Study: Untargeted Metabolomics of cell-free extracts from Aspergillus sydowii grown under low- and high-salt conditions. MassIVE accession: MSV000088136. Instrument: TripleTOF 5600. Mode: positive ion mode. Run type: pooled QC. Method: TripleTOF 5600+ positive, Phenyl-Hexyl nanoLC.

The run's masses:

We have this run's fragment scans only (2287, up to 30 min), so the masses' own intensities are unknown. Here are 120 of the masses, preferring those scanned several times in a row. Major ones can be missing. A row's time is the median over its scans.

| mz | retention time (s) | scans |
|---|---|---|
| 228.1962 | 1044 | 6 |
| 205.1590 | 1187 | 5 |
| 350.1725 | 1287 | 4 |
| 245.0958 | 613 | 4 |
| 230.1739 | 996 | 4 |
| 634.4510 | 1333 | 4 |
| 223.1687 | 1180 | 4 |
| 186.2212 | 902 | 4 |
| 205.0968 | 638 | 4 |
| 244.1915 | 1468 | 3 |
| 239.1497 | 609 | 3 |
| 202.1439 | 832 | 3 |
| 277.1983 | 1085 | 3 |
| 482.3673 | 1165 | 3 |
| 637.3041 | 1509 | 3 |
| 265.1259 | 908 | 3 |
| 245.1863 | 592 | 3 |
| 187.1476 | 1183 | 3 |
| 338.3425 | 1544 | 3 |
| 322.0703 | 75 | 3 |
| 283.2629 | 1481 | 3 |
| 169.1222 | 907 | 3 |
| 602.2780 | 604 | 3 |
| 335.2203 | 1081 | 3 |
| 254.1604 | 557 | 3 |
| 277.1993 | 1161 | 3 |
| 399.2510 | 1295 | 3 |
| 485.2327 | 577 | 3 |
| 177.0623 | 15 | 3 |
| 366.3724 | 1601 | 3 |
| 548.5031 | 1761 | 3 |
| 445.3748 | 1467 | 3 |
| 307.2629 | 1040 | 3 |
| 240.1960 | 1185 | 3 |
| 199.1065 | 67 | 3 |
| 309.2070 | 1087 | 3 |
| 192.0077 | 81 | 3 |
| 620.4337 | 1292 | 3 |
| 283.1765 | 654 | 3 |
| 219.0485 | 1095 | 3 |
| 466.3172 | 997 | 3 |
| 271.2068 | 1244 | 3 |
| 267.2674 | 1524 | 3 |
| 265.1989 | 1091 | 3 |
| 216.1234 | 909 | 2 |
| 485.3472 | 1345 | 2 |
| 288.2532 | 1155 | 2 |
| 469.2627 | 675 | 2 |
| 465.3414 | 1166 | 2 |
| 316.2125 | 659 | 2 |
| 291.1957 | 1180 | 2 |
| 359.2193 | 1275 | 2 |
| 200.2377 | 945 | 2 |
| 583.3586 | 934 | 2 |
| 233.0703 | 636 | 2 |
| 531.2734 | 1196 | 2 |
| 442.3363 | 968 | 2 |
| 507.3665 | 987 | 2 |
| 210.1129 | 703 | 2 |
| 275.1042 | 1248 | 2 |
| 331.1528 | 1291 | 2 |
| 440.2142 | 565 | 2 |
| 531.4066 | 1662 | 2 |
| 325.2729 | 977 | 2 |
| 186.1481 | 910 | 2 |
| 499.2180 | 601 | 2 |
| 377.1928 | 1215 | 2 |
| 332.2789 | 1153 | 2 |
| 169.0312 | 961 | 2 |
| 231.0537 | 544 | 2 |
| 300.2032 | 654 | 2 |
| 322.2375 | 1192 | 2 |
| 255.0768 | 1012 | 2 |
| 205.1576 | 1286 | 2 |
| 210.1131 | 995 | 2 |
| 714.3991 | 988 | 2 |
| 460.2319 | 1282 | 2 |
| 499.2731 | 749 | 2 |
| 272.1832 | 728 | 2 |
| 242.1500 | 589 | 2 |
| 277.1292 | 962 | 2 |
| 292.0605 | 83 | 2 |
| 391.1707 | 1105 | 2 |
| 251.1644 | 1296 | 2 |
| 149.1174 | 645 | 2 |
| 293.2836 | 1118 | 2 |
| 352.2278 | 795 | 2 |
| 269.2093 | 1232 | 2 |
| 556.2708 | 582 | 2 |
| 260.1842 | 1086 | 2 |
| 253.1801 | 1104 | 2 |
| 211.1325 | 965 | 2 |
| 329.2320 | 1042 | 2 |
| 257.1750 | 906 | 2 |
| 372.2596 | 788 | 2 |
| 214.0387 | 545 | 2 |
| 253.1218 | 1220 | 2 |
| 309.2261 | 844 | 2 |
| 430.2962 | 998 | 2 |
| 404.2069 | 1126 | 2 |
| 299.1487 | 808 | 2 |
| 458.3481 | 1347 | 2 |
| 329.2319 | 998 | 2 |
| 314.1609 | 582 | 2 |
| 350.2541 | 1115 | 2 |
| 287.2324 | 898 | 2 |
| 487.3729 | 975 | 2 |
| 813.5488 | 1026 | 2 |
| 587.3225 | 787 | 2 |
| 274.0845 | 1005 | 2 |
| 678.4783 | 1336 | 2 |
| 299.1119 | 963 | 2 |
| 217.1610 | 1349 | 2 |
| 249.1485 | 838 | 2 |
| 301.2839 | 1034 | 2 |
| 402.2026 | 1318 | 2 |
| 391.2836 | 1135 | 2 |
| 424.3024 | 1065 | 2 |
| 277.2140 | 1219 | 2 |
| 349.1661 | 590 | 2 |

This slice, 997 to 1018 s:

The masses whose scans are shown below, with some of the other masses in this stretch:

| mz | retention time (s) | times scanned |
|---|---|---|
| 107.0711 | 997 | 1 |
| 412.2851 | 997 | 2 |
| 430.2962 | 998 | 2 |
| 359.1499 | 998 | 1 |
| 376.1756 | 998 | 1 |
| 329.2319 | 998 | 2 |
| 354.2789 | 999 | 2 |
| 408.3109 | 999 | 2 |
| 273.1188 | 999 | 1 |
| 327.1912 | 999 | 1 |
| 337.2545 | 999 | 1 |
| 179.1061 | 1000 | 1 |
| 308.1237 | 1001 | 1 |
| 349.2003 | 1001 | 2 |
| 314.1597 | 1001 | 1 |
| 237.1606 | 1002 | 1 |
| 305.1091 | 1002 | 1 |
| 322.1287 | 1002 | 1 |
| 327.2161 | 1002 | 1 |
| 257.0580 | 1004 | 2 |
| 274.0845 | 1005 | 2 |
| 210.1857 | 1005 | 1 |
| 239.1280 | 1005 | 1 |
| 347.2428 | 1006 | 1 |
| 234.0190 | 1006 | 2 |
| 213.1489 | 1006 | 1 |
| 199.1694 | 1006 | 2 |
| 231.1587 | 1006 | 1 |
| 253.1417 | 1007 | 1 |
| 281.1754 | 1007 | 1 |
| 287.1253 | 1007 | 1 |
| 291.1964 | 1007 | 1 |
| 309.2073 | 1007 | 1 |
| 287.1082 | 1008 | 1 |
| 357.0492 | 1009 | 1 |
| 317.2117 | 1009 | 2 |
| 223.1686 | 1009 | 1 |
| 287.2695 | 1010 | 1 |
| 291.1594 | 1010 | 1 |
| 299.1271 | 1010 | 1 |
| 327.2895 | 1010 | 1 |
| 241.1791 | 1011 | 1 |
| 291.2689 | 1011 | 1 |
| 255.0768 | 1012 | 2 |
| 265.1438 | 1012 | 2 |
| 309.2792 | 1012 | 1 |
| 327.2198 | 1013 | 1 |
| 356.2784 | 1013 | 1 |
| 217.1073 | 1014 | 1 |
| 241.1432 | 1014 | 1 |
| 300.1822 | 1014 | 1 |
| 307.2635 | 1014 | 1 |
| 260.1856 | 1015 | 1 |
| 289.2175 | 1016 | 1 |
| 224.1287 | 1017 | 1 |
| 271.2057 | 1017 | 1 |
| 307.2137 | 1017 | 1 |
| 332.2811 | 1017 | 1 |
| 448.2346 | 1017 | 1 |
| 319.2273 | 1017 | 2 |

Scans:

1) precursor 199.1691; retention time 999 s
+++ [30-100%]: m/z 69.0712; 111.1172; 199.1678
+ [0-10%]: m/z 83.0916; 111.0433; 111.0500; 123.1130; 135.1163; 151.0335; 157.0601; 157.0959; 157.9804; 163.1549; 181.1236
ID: Tentative formulas, best first: C12H23O2+ 0.57. Under C12H23O2+: assigned product ions: 135.1163 C10H15+, 111.1172 C8H15+, 69.0712 C5H9+. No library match.

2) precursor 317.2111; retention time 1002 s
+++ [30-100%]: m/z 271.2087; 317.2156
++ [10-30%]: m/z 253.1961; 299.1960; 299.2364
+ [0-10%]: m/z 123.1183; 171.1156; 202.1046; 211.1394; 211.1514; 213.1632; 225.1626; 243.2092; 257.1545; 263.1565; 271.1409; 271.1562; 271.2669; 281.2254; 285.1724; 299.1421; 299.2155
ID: Ion C20H29O3+, likely [M+H]+ of C20H28O3; structure open.

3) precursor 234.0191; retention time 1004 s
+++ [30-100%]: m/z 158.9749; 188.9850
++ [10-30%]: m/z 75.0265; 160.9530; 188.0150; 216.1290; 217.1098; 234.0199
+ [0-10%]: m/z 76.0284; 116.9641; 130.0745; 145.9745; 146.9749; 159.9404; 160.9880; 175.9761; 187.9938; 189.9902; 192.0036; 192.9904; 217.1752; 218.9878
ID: Reads as inorganic or metal-containing ion. This scan alone may not settle the call. (p = 0.78)

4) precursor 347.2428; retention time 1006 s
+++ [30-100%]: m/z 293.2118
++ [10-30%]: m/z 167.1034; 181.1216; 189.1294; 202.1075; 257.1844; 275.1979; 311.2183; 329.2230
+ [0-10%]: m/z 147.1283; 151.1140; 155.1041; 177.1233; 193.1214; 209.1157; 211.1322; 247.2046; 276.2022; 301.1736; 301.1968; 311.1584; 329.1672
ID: Ion formula probably C18H35O6+. (p = 0.58).
Peak formulas, by exact mass: 181.1216 C11H17O2+ | 189.1294 C13H17O+ | 247.2046 C17H27O+ | 293.2118 C18H29O3+
Candidates for C18H34O6 [M+H]+, with the chance of each: Phloionic acid, O=C(O)CCCCCCCC(O)C(O)CCCCCCCC(=O)O: 0.38 | CCCCCC(O)C(O)C1OC1C(O)CCCCCCCC(=O)O: 0.04 | not listed: 0.58

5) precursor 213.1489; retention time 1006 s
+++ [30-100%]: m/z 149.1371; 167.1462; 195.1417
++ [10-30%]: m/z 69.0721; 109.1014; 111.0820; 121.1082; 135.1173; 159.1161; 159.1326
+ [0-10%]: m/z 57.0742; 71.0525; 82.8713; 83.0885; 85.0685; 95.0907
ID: Ion C12H21O3+, likely [M+H]+ of C12H20O3; structure open.

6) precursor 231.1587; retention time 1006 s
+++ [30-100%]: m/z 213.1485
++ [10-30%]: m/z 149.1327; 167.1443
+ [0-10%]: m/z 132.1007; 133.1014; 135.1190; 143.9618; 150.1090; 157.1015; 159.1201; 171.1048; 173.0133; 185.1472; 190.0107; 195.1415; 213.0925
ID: Composition C12H23O4+; not identified further. This ion alone may not settle the call. (p = 0.97).
Peak formulas, by exact mass: 133.1014 C10H13+ | 149.1327 C11H17+ | 167.1443 C11H19O+ | 213.1485 C12H21O3+

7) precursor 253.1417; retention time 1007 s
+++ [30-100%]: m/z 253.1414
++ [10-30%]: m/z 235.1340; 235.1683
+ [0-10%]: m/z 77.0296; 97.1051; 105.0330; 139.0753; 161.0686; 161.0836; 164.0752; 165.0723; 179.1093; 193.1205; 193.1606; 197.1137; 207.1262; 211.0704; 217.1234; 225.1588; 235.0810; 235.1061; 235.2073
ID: Composition C12H22NaO4+; not identified further. This ion alone may not settle the call.

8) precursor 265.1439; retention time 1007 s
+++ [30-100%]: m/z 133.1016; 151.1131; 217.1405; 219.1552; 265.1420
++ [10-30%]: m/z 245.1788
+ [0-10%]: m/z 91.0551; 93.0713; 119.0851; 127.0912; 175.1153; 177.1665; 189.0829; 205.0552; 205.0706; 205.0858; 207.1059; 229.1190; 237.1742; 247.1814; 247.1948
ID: Composition C15H21O4+; not identified further. This scan alone may not settle the call. (p = 0.98).
Peak formulas, by exact mass: 93.0713 C7H9+ | 133.1016 C10H13+ | 151.1131 C10H15O+ | 265.1420 C15H21O4+ (precursor)

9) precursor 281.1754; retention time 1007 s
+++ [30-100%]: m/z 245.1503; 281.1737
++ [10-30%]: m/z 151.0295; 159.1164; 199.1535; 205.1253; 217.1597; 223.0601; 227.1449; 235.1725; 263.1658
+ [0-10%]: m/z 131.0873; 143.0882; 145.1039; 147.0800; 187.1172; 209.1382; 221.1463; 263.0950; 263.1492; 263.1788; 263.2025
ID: Ion C16H25O4+, likely [M+H]+ of C16H24O4; structure open.

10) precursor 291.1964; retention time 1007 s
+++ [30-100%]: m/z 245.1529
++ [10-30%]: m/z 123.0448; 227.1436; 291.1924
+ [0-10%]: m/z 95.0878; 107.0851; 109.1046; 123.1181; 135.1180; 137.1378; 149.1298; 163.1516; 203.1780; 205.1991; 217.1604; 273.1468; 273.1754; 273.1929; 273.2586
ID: Composition C18H27O3+; not identified further. (p = 0.97).
Peak formulas, by exact mass: 123.0448 C7H7O2+ | 135.1180 C10H15+ | 217.1604 C15H21O+ | 227.1436 C16H19O+ | 245.1529 C16H21O2+

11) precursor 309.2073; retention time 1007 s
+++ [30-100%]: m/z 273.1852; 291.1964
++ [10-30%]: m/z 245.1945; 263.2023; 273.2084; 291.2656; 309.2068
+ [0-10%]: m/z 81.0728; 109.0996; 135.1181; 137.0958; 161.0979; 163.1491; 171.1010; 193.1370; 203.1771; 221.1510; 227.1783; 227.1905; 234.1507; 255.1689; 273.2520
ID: Composition C18H29O4+; not identified further. (p = 1.00).
Peak formulas, by exact mass: 135.1181 C10H15+ | 161.0979 C11H13O+ | 171.1010 C9H15O3+ | 263.2023 C17H27O2+ | 273.1852 C18H25O2+ | 291.1964 C18H27O3+ | 309.2068 C18H29O4+ (precursor)

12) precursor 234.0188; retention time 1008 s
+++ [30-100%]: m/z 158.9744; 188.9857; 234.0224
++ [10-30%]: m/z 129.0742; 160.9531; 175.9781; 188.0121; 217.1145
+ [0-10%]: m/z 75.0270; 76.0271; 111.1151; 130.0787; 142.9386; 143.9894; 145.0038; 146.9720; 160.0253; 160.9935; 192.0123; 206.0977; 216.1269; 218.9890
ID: Reads as inorganic or metal-containing ion. (p = 0.80)

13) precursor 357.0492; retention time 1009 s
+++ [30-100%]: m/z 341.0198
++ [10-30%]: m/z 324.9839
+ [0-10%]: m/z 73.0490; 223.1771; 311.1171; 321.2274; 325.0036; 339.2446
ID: Reads as siloxane background ion. (p = 0.95)

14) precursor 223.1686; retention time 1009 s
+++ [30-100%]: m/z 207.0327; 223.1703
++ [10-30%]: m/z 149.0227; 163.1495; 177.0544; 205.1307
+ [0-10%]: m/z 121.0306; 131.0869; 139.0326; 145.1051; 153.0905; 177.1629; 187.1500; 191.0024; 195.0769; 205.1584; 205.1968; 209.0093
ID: Ion C14H23O2+, likely [M+H]+ of C14H22O2; structure open. Some main peaks are unassigned, so the spectrum may be mixed.

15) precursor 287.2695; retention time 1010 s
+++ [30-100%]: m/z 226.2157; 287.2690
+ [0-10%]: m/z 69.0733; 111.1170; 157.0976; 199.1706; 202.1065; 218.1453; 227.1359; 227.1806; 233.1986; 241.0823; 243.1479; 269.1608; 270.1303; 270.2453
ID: Ion C16H35N2O2+, likely [M+H]+ of C16H34N2O2; structure open. (p = 0.81).
Peak formulas, by exact mass: 111.1170 C8H15+ | 199.1706 C12H23O2+ | 226.2157 C14H28NO+ | 270.2453 C16H32NO2+ | 287.2690 C16H35N2O2+ (precursor)

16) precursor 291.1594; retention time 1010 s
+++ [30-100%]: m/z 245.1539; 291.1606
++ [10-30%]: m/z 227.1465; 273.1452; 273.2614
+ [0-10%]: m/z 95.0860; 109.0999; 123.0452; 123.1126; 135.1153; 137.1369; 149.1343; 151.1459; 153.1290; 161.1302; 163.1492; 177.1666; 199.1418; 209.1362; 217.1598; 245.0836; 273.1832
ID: Neutral losses: CH2O2 to 245.1539. Tentative formulas, best first: C17H23O4+ 0.89. Top candidate: [M+H]+ of C17H22O4. Under C17H23O4+: assigned product ions: 245.1539 C16H21O2+, 217.1598 C15H21O+, 163.1492 C12H19+, 153.1290 C10H17O+, 149.1343 C11H17+, 123.0452 C7H7O2+. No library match.

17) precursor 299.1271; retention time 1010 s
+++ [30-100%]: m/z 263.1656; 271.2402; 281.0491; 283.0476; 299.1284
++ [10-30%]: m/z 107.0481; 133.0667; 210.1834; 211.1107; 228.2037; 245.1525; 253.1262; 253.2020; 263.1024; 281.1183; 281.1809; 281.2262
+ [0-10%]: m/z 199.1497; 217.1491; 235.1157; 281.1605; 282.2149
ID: Ion formula probably C18H19O4+. This scan alone may not settle the call. Some main peaks are unassigned, so the spectrum may be mixed.

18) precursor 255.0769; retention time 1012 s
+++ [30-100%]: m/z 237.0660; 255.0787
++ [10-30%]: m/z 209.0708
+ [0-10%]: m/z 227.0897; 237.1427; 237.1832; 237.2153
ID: Ion C14H11N2O3+, likely [M+H]+ of C14H10N2O3; structure open. (p = 0.96).
Peak formulas, by exact mass: 209.0708 C13H9N2O+ | 237.0660 C14H9N2O2+ | 255.0787 C14H11N2O3+ (precursor)
Candidates for C14H10N2O3 [M+H]+, with the chance of each: 6-(hydroxymethyl)phenazine-1-carboxylic acid, O=C(O)c1cccc2nc3c(CO)cccc3nc12: 0.23 | not listed: 0.77

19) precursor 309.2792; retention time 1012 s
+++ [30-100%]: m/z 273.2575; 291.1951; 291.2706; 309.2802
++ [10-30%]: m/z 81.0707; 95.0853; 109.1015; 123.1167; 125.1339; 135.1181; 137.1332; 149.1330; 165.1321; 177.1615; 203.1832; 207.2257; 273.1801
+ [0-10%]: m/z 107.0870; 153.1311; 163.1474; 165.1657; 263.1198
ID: Composition C20H37O2+; not identified further. (p = 1.00).
Peak formulas, by exact mass: 81.0707 C6H9+ | 95.0853 C7H11+ | 107.0870 C8H11+ | 109.1015 C8H13+ | 123.1167 C9H15+ | 125.1339 C9H17+ | 135.1181 C10H15+ | 137.1332 C10H17+ | 149.1330 C11H17+ | 163.1474 C12H19+ | 165.1657 C12H21+ | 273.2575 C20H33+ | 291.2706 C20H35O+ | 309.2802 C20H37O2+ (precursor)

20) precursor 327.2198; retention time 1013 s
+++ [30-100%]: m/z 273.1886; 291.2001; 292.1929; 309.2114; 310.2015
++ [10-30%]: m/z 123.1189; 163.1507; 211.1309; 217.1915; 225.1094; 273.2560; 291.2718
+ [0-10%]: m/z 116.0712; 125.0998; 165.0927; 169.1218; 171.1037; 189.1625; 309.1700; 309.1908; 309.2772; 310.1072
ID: Composition C18H31O5+; not identified further. This scan alone may not settle the call.

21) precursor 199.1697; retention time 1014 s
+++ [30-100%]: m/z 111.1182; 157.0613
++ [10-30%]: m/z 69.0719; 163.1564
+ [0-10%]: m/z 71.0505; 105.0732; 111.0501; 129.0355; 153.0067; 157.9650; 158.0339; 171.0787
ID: By mass alone: 111.1182 C8H15+. No confident formula. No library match.

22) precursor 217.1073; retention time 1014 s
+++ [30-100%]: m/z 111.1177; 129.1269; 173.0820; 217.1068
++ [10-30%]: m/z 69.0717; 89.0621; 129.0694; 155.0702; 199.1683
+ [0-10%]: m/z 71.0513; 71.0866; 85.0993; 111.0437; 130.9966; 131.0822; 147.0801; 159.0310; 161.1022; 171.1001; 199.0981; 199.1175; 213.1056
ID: Ion formula probably C10H17O5+. This spectrum alone may not be enough to confirm it. (p = 0.64).
Peak formulas, by exact mass: 69.0717 C5H9+ | 71.0866 C5H11+ | 111.0437 C6H7O2+ | 111.1177 C8H15+ | 129.1269 C8H17O+ | 130.9966 C4H3O5+ | 155.0702 C8H11O3+ | 159.0310 C6H7O5+ | 173.0820 C8H13O4+ | 199.0981 C10H15O4+ | 217.1068 C10H17O5+ (precursor)
Candidates, with the chance of each: Lactone G (AA-DEG), O=C1CCCCC(=O)OCCOCCO1 as [M+H]+: 0.17 | bis(2-hydroxyethyl) hexanedioate, O=C(CCCCC(=O)OCCO)OCCO as [M+H-H2O]+: 0.05 | not listed: 0.78

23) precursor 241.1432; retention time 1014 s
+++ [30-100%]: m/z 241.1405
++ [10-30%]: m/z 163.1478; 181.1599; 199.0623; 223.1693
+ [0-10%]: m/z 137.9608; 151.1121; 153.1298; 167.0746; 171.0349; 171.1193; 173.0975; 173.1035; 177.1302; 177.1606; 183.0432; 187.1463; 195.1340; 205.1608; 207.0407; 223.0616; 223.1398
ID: Ion formula probably C11H22NaO4+. This ion alone may not settle the call.

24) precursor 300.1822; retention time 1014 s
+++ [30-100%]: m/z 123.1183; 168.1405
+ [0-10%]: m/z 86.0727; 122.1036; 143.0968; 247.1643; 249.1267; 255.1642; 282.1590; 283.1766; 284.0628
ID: Ion formula probably C15H26NO5+. This scan alone may not settle the call. (p = 0.73).
Peak formulas, by exact mass: 123.1183 C9H15+ | 168.1405 C10H18NO+

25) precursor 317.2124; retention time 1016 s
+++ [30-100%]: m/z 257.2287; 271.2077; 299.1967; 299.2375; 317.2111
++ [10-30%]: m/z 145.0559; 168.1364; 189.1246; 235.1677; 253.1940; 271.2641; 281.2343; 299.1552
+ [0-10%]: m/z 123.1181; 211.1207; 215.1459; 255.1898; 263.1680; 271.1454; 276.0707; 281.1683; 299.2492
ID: Ion formula probably C20H29O3+.

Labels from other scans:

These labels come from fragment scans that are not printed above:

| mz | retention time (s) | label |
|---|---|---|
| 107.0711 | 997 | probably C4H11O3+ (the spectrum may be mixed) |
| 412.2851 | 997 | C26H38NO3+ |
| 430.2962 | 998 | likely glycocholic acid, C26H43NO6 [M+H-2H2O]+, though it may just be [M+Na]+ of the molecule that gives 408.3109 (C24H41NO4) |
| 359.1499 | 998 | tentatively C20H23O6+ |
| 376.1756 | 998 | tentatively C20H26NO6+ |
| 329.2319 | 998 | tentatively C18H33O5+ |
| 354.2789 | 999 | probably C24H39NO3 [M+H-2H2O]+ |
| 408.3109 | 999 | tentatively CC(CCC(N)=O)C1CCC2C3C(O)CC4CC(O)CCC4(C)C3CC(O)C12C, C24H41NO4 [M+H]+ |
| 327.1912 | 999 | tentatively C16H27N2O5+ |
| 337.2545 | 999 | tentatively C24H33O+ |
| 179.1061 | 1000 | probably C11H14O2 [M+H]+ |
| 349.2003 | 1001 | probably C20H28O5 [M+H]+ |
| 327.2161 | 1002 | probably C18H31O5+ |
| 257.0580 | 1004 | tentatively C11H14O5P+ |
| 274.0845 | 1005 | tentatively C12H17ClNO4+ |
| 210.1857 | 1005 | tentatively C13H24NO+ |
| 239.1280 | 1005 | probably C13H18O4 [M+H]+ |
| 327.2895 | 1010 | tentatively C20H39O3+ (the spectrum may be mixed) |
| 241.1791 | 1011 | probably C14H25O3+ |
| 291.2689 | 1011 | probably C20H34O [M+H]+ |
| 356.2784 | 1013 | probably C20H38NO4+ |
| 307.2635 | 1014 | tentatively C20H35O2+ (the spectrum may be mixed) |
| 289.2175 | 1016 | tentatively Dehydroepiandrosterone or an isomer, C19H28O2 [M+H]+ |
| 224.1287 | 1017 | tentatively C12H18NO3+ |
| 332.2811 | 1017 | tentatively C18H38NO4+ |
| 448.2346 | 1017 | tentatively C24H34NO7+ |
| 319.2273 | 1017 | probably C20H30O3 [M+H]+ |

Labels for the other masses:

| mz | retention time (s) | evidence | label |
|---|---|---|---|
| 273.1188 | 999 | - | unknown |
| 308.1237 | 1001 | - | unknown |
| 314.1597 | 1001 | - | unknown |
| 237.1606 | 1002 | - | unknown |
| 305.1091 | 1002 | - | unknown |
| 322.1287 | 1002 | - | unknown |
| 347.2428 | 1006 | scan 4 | tentatively C18H35O6+ |
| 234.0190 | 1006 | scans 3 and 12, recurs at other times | probably an inorganic or metal-containing ion (perhaps background, or a peak's tail) |
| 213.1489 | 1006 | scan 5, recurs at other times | probably C12H20O3 [M+H]+ (perhaps background, or a peak's tail) |
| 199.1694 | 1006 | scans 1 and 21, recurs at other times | unknown (perhaps background, or a peak's tail) |
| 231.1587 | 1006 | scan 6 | probably C12H23O4+ |
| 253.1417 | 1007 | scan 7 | probably C12H22NaO4+ |
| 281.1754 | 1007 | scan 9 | probably C16H24O4 [M+H]+ |
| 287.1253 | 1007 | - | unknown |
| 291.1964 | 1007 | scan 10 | C18H27O3+ |
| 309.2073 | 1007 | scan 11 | C18H29O4+ |
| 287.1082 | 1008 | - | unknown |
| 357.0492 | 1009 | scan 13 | probably a siloxane background ion |
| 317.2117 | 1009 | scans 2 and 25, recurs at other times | probably C20H28O3 [M+H]+ (perhaps background, or a peak's tail) |
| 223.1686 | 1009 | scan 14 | probably C14H22O2 [M+H]+ (the spectrum may be mixed) |
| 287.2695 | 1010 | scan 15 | probably C16H34N2O2 [M+H]+ |
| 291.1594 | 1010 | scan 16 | unknown |
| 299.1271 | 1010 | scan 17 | tentatively C18H19O4+ (the spectrum may be mixed) |
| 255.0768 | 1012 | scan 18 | probably C14H10N2O3 [M+H]+ |
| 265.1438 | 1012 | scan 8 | probably C15H21O4+ |
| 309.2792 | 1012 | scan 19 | C20H37O2+ |
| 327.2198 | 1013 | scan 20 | probably C18H31O5+ |
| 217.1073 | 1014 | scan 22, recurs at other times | tentatively C10H17O5+ (perhaps background, or a peak's tail) |
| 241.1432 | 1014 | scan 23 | tentatively C11H22NaO4+ |
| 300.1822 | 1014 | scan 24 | tentatively C15H26NO5+ |
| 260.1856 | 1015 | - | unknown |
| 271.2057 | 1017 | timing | probably [M+H-H2O]+ of the molecule that gives 289.2175 (tentatively Dehydroepiandrosterone or an isomer) |
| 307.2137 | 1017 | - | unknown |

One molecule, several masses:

- At 1016 s, 2 masses probably come from one molecule, tentatively Dehydroepiandrosterone or an isomer (C19H28O2): 289.2175 [M+H]+ and 271.2057 [M+H-H2O]+.